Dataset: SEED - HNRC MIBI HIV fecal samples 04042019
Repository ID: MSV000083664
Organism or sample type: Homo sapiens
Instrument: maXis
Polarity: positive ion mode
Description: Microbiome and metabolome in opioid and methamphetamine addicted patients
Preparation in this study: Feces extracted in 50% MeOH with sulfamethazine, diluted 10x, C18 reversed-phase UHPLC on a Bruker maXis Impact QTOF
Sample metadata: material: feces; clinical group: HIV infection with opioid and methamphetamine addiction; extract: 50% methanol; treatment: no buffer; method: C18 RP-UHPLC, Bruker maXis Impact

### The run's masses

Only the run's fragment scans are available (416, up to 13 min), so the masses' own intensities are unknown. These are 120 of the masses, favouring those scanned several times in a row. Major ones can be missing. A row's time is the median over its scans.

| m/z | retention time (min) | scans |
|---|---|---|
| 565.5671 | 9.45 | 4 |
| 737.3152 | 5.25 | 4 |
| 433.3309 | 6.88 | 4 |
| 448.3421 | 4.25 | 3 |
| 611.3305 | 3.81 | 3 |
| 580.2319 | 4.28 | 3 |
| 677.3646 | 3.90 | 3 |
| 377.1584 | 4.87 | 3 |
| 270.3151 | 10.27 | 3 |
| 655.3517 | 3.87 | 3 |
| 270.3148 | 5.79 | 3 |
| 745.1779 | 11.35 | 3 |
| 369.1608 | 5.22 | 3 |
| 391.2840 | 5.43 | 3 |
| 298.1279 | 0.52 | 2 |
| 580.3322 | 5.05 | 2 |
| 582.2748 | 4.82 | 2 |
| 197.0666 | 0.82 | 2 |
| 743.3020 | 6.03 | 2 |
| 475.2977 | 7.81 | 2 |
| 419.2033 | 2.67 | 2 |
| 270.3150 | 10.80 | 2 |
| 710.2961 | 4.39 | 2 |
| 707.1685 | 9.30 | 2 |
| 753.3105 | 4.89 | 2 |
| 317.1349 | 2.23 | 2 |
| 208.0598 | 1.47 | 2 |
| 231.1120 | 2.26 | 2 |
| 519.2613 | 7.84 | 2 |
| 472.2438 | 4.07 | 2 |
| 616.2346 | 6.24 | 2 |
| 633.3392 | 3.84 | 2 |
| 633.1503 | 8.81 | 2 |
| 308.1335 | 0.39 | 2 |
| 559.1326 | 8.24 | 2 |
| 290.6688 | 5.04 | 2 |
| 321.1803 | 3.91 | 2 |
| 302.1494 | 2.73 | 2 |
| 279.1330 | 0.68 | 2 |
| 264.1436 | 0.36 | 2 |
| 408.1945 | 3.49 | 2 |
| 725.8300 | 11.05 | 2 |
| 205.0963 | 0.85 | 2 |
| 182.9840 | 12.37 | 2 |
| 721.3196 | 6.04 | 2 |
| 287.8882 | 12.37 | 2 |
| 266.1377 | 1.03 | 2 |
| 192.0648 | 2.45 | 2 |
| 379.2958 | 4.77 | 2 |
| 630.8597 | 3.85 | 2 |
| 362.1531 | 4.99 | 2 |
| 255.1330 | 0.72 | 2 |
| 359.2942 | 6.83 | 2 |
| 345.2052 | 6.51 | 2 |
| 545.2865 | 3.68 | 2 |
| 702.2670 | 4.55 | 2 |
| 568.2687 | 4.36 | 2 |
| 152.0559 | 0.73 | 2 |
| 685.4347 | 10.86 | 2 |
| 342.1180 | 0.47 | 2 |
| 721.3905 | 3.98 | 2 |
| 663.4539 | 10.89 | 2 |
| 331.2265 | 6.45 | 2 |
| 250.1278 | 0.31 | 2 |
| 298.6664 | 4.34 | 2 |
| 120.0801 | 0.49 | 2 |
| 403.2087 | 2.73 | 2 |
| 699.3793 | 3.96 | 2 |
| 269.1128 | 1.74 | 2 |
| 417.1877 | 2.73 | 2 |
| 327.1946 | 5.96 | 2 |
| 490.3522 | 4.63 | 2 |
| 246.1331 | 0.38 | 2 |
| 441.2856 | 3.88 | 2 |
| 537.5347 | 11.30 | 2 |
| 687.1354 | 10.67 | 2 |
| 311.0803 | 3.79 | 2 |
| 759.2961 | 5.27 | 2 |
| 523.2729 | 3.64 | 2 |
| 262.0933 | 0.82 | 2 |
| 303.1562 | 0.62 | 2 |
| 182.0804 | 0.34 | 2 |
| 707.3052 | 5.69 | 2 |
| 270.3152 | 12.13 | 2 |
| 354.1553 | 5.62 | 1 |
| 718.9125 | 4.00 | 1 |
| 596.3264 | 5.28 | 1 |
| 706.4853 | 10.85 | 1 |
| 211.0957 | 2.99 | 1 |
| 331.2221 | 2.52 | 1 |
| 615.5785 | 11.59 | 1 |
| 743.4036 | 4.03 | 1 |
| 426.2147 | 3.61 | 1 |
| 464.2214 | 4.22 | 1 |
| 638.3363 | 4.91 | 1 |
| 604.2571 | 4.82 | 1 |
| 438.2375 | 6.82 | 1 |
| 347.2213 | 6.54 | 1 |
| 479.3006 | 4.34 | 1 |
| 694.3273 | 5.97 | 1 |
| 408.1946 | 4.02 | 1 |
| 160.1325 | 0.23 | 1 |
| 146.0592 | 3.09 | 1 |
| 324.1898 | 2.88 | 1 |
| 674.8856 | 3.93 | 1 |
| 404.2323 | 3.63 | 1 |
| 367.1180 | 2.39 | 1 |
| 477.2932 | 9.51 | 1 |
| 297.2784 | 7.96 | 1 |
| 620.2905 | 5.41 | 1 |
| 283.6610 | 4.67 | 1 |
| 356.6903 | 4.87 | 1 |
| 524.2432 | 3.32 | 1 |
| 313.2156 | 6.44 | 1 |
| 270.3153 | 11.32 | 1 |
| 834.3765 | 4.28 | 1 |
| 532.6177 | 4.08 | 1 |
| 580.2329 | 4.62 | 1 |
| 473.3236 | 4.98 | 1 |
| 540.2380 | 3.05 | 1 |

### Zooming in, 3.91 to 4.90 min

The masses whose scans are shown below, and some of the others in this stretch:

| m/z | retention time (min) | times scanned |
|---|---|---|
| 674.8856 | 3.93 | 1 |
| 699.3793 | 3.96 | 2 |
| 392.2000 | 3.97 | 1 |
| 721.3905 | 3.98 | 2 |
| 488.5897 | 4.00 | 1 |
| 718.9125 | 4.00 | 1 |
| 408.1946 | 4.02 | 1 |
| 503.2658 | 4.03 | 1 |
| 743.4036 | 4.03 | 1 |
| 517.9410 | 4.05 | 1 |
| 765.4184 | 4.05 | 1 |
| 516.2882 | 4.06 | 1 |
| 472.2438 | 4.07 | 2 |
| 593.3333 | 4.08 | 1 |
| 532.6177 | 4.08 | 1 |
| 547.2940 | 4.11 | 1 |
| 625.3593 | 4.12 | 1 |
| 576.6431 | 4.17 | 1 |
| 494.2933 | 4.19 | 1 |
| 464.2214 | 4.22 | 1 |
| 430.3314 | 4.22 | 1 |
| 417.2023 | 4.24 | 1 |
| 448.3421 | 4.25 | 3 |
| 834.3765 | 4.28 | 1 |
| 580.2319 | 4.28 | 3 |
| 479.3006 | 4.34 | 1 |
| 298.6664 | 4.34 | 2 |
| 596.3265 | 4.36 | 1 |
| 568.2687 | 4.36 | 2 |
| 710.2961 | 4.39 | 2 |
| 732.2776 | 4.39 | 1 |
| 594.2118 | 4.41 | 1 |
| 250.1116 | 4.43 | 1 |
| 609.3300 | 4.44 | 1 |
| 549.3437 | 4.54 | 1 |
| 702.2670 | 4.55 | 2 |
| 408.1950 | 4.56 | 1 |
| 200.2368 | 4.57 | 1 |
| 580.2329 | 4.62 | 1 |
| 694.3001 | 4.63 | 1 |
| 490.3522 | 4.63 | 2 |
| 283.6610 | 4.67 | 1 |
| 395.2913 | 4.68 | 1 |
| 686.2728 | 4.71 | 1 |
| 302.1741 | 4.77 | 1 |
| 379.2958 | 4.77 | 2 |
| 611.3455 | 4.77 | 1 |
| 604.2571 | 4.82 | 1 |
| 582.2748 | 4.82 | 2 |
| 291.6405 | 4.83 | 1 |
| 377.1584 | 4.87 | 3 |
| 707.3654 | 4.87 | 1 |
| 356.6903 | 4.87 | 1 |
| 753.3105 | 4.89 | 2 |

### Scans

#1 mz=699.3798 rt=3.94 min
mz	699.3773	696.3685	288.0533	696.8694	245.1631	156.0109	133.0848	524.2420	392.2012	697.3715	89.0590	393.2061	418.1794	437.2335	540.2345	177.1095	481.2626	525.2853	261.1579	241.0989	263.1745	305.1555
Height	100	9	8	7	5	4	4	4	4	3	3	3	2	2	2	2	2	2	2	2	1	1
Low-mass fragments fit 89.0590 C4H9O2+. Commonly read as 89.0590 (polyethylene glycol unit), though other structures fit.

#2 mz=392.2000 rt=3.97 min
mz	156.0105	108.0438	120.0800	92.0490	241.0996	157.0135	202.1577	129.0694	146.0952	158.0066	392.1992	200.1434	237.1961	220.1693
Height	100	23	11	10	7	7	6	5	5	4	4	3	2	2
C20H30N3O3S+; most likely C20H29N3O3S as [M+H]+. No structure assigned.
Possible structures for C20H29N3O3S [M+H]+ (probability): CC(C)CN(CC(O)C(N)Cc1ccccc1)S(=O)(=O)c1ccc(N)cc1 56%; something else 44%
Annotated peaks: 92.0490 C6H6N+; 108.0438 C6H6NO+; 120.0800 C8H10N+; 129.0694 C10H9+; 146.0952 C10H12N+; 156.0105 C6H6NO2S+; 202.1577 C14H20N+; 241.0996 C11H17N2O2S+; 392.1992 precursor

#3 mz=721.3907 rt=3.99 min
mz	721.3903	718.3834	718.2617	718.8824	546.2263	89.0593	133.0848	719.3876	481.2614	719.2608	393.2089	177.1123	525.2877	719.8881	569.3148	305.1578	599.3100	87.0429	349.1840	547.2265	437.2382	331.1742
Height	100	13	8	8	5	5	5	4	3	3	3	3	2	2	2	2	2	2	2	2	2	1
Tentative composition C43H53N4O6+. This scan alone may not settle the call.

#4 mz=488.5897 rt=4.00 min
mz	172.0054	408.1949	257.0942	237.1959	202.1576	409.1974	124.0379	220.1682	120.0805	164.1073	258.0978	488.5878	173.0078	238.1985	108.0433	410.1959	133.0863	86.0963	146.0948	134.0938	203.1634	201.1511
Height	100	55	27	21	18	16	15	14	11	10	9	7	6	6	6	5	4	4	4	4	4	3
Low-mass fragments fit 164.1073 C10H14NO+, 120.0805 C8H10N+.

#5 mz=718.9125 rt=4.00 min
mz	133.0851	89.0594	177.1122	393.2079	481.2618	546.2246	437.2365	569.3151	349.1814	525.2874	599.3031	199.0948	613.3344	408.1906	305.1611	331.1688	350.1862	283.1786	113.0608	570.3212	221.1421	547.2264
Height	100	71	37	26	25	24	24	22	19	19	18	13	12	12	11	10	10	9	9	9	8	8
Low-mass fragments fit 89.0594 C4H9O2+. Commonly read as 89.0594 (polyethylene glycol unit), though other structures fit.

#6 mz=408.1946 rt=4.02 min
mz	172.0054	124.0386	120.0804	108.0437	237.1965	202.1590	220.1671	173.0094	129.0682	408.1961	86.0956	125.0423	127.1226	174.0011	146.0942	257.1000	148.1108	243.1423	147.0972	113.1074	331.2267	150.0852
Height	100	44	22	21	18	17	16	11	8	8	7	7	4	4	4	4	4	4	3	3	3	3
Tentatively CC(C)CN(CC(O)C(N)Cc1ccccc1)S(=O)(=O)c1ccc(N)c(O)c1 or a related isomer (C20H29N3O4S, [M+H]+). Class: Benzene and substituted derivatives.
Possible structures for C20H29N3O4S [M+H]+ (probability): CC(C)CN(CC(O)C(N)Cc1ccccc1)S(=O)(=O)c1ccc(N)c(O)c1 36%; CC(C)CN(CC(O)C(N)Cc1ccccc1)S(=O)(=O)c1ccc(O)c(N)c1 11%; CC(C)CN(CC(O)C(N)Cc1ccccc1)S(=O)(=O)c1ccc(NO)cc1 4%; something else 49%
Annotated peaks: 86.0956 C5H12N+; 108.0437 C6H6NO+; 120.0804 C8H10N+; 124.0386 C6H6NO2+; 127.1226 C7H15N2+; 129.0682 C10H9+; 172.0054 C6H6NO3S+; 202.1590 C14H20N+; 220.1671 C14H22NO+; 237.1965 C14H25N2O+; 408.1961 precursor

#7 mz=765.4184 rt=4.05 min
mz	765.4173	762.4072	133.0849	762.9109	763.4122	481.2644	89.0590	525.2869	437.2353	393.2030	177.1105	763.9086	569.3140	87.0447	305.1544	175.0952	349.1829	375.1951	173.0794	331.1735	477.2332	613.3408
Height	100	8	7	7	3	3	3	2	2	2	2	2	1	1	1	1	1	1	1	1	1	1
Low-mass fragments fit 89.0590 C4H9O2+, 87.0447 C4H7O2+. Commonly read as 89.0590 (polyethylene glycol unit), though other structures fit.

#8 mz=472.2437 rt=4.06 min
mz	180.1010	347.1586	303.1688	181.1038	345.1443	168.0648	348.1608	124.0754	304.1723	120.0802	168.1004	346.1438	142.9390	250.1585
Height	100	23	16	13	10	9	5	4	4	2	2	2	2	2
Tentative formulas, best first: C25H34N3O6+, score 0.12.

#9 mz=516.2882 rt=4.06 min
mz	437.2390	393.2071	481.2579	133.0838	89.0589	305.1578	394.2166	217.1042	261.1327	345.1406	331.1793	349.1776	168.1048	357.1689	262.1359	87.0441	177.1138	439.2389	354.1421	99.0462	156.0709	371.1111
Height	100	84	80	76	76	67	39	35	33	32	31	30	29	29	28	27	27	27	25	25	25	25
Low-mass fragments fit 89.0589 C4H9O2+, 87.0441 C4H7O2+. Commonly read as 89.0589 (polyethylene glycol unit), though other structures fit.

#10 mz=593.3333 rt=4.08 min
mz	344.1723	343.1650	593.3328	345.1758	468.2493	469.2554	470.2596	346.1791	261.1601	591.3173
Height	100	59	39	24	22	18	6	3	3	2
C33H45N4O6+; most likely C33H44N4O6 as [M+H]+. No structure assigned. Class: Tetrapyrroles and derivatives.
Possible structures for C33H44N4O6 [M+H]+ (probability): CCC1=C(C)C(Cc2[nH]c(C=C3N=C(CC4NC(=O)C(C)C4CC)C(C)=C3CCC(=O)O)c(CCC(=O)O)c2C)NC1=O (in silico) 16%; something else 84%
Annotated peaks: 344.1723 C22H22N3O+; 469.2554 C28H37O6+; 593.3328 precursor

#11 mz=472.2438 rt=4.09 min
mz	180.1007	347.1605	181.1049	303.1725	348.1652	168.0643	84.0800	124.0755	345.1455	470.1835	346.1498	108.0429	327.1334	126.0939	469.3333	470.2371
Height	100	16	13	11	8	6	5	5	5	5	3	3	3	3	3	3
Low-mass fragments fit 84.0800 C5H10N+. Tentative formulas, best first: C23H39NO7P+, score 0.21; C25H34N3O6+, score 0.10.

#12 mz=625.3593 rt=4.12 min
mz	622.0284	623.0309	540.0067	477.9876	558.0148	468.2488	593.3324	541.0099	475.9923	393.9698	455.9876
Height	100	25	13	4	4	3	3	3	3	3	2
The ion is C34H49N4O7+. This scan alone may not settle the call. Some main peaks are unassigned, so the spectrum may be mixed.

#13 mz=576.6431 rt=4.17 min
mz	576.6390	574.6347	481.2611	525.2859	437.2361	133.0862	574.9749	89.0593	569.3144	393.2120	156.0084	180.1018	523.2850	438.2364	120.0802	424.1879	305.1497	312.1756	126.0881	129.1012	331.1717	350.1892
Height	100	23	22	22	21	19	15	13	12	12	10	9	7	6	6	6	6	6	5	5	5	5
Low-mass fragments fit 120.0802 C8H10N+, 89.0593 C4H9O2+. Commonly read as 120.0802 (phenylalanine immonium), 89.0593 (polyethylene glycol unit), though other structures fit.

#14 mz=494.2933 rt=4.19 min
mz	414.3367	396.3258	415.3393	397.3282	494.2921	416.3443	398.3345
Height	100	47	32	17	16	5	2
C27H44NO5S+; most likely C27H43NO5S as [M+H]+. No structure assigned.
Annotated peaks: 396.3258 C27H42NO+ loss of H2O4S; 414.3367 C27H44NO2+ loss of SO3; 494.2921 precursor

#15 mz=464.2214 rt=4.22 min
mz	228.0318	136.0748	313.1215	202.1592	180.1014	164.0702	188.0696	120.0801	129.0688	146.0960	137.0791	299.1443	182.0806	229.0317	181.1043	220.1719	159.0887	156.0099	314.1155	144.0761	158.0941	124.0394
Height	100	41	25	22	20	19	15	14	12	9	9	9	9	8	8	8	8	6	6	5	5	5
C23H34N3O5S+; most likely C23H33N3O5S as [M+H]+. No structure assigned. Class: Benzene and substituted derivatives.
Annotated peaks: 120.0801 C8H10N+; 124.0394 C6H6NO2+; 129.0688 C10H9+; 136.0748 C8H10NO+; 144.0761 C5H10N3O2+; 146.0960 C10H12N+; 156.0099 C6H6NO2S+; 164.0702 C9H10NO2+; 180.1014 C10H14NO2+; 182.0806 C9H12NO3+; 188.0696 C11H10NO2+; 202.1592 C14H20N+; 220.1719 C11H26NOS+; 228.0318 C9H10NO4S+; 229.0317 C13H9O2S+; 299.1443 C19H23OS+; 313.1215 C14H21N2O4S+; 314.1155 C13H20N3O4S+

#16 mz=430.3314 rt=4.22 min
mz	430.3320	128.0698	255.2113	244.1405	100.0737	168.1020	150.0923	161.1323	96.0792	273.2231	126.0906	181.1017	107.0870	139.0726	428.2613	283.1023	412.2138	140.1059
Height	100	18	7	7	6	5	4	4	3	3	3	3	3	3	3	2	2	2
Tentative composition C27H44NO3+.
Annotated peaks: 96.0792 C6H10N+; 126.0906 C7H12NO+; 128.0698 C6H10NO2+; 140.1059 C8H14NO+; 161.1323 C12H17+; 168.1020 C9H14NO2+; 255.2113 C19H27+; 430.3320 precursor

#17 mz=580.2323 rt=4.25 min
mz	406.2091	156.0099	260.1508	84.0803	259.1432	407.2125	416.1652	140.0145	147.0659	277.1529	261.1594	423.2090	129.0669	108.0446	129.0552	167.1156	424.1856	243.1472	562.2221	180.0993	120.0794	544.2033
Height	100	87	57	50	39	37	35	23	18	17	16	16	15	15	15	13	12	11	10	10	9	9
Tentative composition C27H38N3O9S+.
Possible structures for C27H37N3O9S [M+H]+ (probability): CC(C)(O)CN(CC(O)C(Cc1ccccc1)NC(=O)OC1COC2OCC(O)C12)S(=O)(=O)c1ccc(N)cc1 (in silico) 15%; something else 85%
Annotated peaks: 84.0803 C5H10N+; 108.0446 C6H6NO+; 120.0794 C8H10N+; 147.0659 C9H9NO+•; 156.0099 C6H6NO2S+; 243.1472 C15H19N2O+; 259.1432 C15H19N2O2+; 260.1508 C15H20N2O2+•; 261.1594 C15H21N2O2+; 277.1529 C15H21N2O3+; 406.2091 C24H28N3O3+; 562.2221 C27H36N3O8S+ loss of H2O

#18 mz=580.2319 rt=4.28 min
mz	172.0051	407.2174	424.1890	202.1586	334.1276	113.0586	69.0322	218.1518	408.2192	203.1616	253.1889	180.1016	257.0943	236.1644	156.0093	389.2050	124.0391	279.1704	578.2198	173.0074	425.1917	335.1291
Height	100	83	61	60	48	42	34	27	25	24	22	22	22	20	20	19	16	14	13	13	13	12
Tentative composition C27H38N3O9S+.
Annotated peaks: 69.0322 C4H5O+; 113.0586 C6H9O2+; 124.0391 C6H6NO2+; 172.0051 C6H6NO3S+; 180.1016 C10H14NO2+; 202.1586 C14H20N+; 218.1518 C14H20NO+; 236.1644 C14H22NO2+; 253.1889 C14H25N2O2+

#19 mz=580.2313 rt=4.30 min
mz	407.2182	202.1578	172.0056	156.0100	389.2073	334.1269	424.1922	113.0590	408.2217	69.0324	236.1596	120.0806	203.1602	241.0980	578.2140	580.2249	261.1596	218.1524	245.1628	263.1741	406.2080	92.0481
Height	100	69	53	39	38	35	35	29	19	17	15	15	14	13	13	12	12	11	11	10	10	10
Tentative composition C27H38N3O9S+.
Annotated peaks: 69.0324 C4H5O+; 92.0481 C6H6N+; 113.0590 C6H9O2+; 120.0806 C8H10N+; 156.0100 C6H6NO2S+; 172.0056 C6H6NO3S+; 202.1578 C14H20N+; 218.1524 C14H20NO+; 236.1596 C9H22N3O4+; 241.0980 C11H17N2O2S+; 245.1628 C15H21N2O+; 261.1596 C15H21N2O2+; 263.1741 C15H23N2O2+; 580.2249 precursor

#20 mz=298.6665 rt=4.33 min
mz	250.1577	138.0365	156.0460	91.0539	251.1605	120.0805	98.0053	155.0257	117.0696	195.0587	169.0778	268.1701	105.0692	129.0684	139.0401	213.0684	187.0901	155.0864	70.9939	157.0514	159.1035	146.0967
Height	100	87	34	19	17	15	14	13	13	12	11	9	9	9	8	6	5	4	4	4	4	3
Low-mass fragments fit 91.0539 C7H7+. Commonly read as 91.0539 (benzyl or tropylium), though other structures fit.

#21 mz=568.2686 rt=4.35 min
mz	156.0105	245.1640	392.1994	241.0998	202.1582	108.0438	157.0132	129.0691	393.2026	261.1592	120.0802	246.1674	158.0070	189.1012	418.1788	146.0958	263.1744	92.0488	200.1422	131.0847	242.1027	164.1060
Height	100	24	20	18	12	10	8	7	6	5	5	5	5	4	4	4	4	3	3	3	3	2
C27H42N3O8S+; most likely C27H41N3O8S as [M+H]+. No structure assigned. Class: Benzene and substituted derivatives.
Annotated peaks: 108.0438 C6H6NO+; 120.0802 C8H10N+; 129.0691 C10H9+; 146.0958 C10H12N+; 156.0105 C6H6NO2S+; 158.0070 C5H4NO5+; 189.1012 C11H13N2O+; 202.1582 C14H20N+; 245.1640 C15H21N2O+; 261.1592 C15H21N2O2+

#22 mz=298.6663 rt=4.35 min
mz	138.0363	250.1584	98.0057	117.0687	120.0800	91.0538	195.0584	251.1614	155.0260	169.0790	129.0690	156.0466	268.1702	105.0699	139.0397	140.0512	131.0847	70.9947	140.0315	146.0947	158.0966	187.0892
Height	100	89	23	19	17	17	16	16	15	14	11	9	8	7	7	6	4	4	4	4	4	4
Low-mass fragments fit 91.0538 C7H7+. Commonly read as 91.0538 (benzyl or tropylium), though other structures fit.

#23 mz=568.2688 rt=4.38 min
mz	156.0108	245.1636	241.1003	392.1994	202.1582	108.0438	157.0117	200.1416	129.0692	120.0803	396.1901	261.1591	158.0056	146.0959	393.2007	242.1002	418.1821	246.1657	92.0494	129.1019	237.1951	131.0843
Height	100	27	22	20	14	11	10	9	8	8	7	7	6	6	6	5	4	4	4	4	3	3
Tentative composition C27H42N3O8S+. Class: Benzene and substituted derivatives.
Annotated peaks: 108.0438 C6H6NO+; 120.0803 C8H10N+; 129.0692 C10H9+; 146.0959 C10H12N+; 156.0108 C6H6NO2S+; 200.1416 C14H18N+; 202.1582 C14H20N+; 245.1636 C15H21N2O+; 261.1591 C15H21N2O2+

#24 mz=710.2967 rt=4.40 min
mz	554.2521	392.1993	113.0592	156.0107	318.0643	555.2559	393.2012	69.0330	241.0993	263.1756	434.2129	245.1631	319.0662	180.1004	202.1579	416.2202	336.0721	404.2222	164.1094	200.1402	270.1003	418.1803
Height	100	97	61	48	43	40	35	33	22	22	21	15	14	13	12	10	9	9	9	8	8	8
Unassigned.

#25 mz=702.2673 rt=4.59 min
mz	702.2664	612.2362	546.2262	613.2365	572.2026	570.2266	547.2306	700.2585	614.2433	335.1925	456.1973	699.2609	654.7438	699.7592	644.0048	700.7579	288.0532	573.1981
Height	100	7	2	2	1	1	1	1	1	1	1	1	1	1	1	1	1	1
Losses from the precursor: C5H8O4 to 570.2266. Tentative formulas, best first: C40H41NNaO9+, score 0.10.

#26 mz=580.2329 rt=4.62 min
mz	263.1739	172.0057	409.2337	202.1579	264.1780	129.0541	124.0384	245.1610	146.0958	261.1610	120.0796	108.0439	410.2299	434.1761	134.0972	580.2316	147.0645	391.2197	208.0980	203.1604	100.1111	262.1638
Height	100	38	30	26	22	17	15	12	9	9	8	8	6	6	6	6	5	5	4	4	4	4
Tentative composition C27H38N3O9S+.
Annotated peaks: 108.0439 C6H6NO+; 120.0796 C8H10N+; 124.0384 C6H6NO2+; 129.0541 C6H9O3+; 146.0958 C10H12N+; 147.0645 C6H11O4+; 172.0057 C6H6NO3S+; 202.1579 C14H20N+; 208.0980 C8H18NO3S+; 263.1739 C15H23N2O2+; 580.2316 precursor

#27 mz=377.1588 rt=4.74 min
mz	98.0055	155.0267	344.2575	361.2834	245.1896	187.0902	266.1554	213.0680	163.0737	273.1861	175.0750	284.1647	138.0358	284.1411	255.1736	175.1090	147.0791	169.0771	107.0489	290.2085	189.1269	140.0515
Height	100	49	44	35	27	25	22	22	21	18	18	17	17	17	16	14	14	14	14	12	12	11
No annotation.

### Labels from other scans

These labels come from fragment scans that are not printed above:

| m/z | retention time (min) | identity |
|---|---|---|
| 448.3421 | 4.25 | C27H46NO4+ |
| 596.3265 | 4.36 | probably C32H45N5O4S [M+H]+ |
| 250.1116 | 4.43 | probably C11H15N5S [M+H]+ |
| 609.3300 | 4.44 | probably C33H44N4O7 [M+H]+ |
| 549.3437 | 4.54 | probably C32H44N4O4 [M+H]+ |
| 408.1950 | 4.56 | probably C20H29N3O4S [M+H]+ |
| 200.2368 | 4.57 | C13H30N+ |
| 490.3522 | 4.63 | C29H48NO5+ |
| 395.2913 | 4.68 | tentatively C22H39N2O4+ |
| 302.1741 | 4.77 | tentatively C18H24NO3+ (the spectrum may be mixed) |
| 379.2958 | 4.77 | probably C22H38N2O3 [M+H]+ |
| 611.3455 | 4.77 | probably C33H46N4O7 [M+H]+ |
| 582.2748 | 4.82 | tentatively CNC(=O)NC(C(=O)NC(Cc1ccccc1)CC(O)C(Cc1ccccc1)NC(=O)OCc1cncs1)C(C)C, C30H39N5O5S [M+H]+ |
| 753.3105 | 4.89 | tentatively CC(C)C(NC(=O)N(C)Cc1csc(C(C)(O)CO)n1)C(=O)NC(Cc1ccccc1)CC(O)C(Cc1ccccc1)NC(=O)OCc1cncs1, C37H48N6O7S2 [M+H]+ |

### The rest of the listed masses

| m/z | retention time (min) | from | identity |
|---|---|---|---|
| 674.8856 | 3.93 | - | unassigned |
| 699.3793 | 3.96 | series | likely a PEG-type polymer or detergent, in a series 44.026 Da apart in neutral mass |
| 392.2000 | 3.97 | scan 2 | probably C20H29N3O3S [M+H]+ |
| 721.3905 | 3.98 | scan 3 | tentatively C43H53N4O6+ |
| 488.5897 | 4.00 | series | likely a PEG-type polymer or detergent, in a series 44.026 Da apart in neutral mass |
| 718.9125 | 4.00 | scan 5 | unassigned |
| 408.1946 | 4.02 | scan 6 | tentatively CC(C)CN(CC(O)C(N)Cc1ccccc1)S(=O)(=O)c1ccc(N)c(O)c1 or an isomer, C20H29N3O4S [M+H]+ |
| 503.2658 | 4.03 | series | likely a PEG-type polymer or detergent, in a series 44.026 Da apart in neutral mass |
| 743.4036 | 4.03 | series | likely a PEG-type polymer or detergent, in a series 44.026 Da apart in neutral mass |
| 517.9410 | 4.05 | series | likely a PEG-type polymer or detergent, in a series 44.026 Da apart in neutral mass |
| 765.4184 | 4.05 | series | likely a PEG-type polymer or detergent, in a series 44.026 Da apart in neutral mass |
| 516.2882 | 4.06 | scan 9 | unassigned |
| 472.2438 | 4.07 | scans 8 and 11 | unassigned |
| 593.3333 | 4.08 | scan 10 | probably C33H44N4O6 [M+H]+ |
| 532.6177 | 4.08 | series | likely a PEG-type polymer or detergent, in a series 44.026 Da apart in neutral mass |
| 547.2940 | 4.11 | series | likely a PEG-type polymer or detergent, in a series 44.026 Da apart in neutral mass |
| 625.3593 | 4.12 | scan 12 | probably C34H49N4O7+ (the spectrum may be mixed) |
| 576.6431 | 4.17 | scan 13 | unassigned |
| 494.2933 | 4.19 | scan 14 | probably C27H43NO5S [M+H]+ |
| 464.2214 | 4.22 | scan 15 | probably C23H33N3O5S [M+H]+ |
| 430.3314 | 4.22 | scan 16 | tentatively C27H44NO3+ |
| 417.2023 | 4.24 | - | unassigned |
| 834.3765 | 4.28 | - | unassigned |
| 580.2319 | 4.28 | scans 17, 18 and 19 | tentatively C27H38N3O9S+ |
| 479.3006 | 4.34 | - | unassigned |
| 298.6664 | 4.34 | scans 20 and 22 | unassigned |
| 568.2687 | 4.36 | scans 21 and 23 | probably C27H41N3O8S [M+H]+ |
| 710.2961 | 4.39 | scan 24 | unassigned |
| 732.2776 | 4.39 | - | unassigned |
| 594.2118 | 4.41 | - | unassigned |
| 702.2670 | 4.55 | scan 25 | unassigned |
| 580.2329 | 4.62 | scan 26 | tentatively C27H38N3O9S+ |
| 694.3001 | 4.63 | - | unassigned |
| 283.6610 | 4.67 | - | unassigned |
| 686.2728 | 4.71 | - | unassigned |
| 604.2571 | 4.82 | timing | probably [M+Na]+ of the molecule that gives 582.2748 (C30H39N5O5S) |
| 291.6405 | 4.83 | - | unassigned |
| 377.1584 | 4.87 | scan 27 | unassigned |
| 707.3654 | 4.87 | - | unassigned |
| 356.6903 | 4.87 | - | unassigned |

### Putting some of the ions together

- At 4.82 min, 2 masses probably come from one molecule, tentatively CNC(=O)NC(C(=O)NC(Cc1ccccc1)CC(O)C(Cc1ccccc1)NC(=O)OCc1cncs1)C(C)C (C30H39N5O5S): 582.2748 [M+H]+ and 604.2571 [M+Na]+.